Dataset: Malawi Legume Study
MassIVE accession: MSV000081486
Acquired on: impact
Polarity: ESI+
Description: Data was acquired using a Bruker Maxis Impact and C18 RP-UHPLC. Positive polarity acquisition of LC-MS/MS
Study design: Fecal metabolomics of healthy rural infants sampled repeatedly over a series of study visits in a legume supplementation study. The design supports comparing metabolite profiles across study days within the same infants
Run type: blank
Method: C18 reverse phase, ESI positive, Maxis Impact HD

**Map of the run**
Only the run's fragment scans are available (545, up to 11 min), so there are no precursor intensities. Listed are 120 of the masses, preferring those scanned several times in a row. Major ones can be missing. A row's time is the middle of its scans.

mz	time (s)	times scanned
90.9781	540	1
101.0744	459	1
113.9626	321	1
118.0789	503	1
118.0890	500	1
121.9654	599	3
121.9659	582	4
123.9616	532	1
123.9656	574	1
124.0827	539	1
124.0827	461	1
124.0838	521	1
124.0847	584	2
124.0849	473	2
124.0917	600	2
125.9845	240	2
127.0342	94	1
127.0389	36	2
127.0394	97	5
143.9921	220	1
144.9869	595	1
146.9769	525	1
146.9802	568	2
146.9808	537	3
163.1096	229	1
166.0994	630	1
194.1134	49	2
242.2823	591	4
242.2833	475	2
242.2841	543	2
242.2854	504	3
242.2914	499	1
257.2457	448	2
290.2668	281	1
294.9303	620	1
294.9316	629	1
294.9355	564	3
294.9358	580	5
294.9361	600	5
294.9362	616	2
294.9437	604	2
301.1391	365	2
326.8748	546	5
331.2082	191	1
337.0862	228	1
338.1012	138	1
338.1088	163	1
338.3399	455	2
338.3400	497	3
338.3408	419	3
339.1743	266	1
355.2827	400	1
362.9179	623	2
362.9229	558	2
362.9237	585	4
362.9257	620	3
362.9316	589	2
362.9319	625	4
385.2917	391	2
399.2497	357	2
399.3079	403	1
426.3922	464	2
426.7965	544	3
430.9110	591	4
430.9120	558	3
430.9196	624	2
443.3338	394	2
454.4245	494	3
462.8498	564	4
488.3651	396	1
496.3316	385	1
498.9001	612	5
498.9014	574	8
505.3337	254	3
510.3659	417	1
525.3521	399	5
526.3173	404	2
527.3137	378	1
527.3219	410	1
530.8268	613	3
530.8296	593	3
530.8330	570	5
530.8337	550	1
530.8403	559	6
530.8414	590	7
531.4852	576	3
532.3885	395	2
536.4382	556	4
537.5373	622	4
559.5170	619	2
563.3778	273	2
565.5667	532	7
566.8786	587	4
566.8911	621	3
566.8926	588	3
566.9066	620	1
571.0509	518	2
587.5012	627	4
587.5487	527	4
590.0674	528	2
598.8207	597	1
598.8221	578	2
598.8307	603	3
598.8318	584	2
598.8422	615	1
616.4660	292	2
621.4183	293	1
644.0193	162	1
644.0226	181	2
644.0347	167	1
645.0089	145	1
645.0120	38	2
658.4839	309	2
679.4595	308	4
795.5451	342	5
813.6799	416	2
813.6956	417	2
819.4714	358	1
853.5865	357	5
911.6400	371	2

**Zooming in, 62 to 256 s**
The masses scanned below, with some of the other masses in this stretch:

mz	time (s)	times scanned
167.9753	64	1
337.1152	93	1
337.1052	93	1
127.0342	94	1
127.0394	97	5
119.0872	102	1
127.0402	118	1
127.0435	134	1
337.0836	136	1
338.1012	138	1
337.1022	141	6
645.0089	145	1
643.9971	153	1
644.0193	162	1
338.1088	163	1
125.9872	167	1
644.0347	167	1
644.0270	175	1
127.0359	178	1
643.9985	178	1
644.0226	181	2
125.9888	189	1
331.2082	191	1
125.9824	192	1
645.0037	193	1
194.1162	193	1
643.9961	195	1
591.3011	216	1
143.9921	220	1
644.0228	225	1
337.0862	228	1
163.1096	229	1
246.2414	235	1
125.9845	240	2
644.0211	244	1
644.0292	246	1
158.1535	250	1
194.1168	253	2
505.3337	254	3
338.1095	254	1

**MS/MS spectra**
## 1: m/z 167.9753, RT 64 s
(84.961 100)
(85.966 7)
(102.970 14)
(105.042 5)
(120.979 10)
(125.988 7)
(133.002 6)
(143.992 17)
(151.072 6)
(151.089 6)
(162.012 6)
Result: Likely inorganic or metal-containing ion. A better scan would help confirm this.

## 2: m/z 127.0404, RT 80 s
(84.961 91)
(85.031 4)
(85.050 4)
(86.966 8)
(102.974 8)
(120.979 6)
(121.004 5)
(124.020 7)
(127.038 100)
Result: Likely inorganic or metal-containing ion.

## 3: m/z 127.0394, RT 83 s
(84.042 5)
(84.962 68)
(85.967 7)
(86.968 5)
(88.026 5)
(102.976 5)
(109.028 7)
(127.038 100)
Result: Likely inorganic or metal-containing ion.

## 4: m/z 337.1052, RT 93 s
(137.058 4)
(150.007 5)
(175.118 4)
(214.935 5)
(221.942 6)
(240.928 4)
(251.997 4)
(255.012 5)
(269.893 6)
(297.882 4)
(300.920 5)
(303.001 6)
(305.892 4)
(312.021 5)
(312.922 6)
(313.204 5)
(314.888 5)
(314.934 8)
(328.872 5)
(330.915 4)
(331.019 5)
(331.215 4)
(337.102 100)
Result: Ion formula C18H18NaO5+; adduct and structure open. Another ion of the same compound would help confirm this.

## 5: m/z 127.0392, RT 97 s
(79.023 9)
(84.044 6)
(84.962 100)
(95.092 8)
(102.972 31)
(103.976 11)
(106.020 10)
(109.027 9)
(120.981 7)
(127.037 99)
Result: Likely inorganic or metal-containing ion.

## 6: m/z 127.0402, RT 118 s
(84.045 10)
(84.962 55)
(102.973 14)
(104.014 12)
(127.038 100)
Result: Best ion formula, uncertain: C6H7O3+. A better scan would help confirm this.

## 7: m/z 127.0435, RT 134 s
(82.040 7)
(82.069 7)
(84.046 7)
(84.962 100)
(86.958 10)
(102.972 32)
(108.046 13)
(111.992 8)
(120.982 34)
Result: Unassigned.

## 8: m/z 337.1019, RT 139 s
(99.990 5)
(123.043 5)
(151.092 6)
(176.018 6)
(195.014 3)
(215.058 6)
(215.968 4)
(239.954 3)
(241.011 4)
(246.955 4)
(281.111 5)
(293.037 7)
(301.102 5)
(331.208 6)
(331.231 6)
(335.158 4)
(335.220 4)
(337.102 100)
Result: Best ion formula, uncertain: C18H18NaO5+. Another ion of the same compound would help confirm this.

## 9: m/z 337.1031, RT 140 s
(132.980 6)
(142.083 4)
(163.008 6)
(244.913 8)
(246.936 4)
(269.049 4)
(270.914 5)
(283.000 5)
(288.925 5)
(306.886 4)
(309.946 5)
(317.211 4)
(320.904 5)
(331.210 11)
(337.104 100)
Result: Best ion formula, uncertain: C18H18NaO5+. Another ion of the same compound would help confirm this.

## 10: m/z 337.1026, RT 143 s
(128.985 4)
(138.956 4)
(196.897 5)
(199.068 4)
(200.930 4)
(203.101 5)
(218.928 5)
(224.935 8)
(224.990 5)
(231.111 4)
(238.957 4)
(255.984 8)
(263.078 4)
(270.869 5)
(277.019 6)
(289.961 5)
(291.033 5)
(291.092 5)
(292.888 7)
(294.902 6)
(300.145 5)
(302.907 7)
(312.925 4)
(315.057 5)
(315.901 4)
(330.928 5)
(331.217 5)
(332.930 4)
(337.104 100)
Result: Best ion formula, uncertain: C18H18NaO5+. Another ion of the same compound would help confirm this.

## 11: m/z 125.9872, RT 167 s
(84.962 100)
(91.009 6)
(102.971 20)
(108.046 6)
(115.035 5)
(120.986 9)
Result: Reads as calcium adduct ion (CaC3H4NO2+).

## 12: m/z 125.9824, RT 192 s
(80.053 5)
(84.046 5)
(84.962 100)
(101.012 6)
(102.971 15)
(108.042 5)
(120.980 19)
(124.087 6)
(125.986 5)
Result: Likely inorganic or metal-containing ion.

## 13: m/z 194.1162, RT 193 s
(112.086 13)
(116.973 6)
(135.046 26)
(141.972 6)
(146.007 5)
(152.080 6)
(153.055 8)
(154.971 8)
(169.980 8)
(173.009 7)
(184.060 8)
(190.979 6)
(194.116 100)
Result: Best ion formula, uncertain: C11H16NO2+. A better scan would help confirm this.

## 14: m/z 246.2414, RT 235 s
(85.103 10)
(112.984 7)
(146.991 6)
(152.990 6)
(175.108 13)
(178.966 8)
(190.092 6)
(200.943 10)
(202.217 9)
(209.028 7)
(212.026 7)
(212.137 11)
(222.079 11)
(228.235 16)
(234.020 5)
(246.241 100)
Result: Best ion formula, uncertain: C14H32NO2+. A better scan would help confirm this.

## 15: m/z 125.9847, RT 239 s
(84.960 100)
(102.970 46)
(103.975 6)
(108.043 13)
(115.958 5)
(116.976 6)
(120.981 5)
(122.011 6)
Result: Reads as calcium adduct ion (CaC3H4NO2+).

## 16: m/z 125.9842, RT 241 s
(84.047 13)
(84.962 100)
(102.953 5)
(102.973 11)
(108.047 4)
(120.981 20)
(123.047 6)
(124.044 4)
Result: Likely inorganic or metal-containing ion.

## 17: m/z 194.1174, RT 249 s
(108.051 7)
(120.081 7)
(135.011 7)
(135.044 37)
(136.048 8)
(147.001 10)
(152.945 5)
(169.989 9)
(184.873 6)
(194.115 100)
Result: Precursor loses C3H9N to 135.044.

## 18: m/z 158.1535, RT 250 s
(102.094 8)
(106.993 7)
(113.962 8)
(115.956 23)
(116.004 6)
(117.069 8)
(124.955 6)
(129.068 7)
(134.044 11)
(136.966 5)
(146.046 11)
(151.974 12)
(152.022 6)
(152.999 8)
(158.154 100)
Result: Ion formula C9H20NO+; adduct and structure open. A better scan would help confirm this.

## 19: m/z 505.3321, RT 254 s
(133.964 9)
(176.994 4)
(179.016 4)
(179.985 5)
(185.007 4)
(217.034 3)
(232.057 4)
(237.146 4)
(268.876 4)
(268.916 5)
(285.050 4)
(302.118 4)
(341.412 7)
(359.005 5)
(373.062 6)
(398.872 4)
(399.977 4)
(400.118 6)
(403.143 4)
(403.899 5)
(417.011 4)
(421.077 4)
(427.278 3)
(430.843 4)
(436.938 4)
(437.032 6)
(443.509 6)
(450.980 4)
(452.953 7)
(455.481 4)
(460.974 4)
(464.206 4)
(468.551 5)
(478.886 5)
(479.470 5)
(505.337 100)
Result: Best ion formula, uncertain: C24H50NaO9+. Another ion of the same compound would help confirm this.

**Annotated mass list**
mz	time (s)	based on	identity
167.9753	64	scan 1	probably an inorganic or metal-containing ion
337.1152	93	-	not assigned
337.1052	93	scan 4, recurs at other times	probably C18H18NaO5+ (perhaps background, or a peak's tail)
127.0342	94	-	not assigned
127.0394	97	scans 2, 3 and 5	probably an inorganic or metal-containing ion
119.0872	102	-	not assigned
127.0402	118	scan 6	tentatively C6H7O3+
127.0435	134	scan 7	not assigned
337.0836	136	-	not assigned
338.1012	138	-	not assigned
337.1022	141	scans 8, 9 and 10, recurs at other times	tentatively C18H18NaO5+ (perhaps background, or a peak's tail)
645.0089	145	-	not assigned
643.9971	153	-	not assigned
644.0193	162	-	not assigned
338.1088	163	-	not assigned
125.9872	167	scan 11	probably a calcium adduct ion
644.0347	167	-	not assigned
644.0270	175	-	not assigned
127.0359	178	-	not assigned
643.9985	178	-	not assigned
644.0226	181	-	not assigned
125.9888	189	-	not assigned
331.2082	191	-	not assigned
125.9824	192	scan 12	probably an inorganic or metal-containing ion
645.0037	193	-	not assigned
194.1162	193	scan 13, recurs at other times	tentatively C11H16NO2+ (perhaps background, or a peak's tail)
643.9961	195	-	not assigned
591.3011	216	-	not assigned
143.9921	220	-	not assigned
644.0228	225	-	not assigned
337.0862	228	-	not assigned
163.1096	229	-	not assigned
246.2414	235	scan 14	tentatively C14H32NO2+
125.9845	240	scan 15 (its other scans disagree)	probably a calcium adduct ion
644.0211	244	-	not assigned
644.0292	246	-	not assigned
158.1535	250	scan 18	probably C9H20NO+
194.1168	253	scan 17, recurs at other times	not assigned (perhaps background, or a peak's tail)
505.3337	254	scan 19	tentatively C24H50NaO9+
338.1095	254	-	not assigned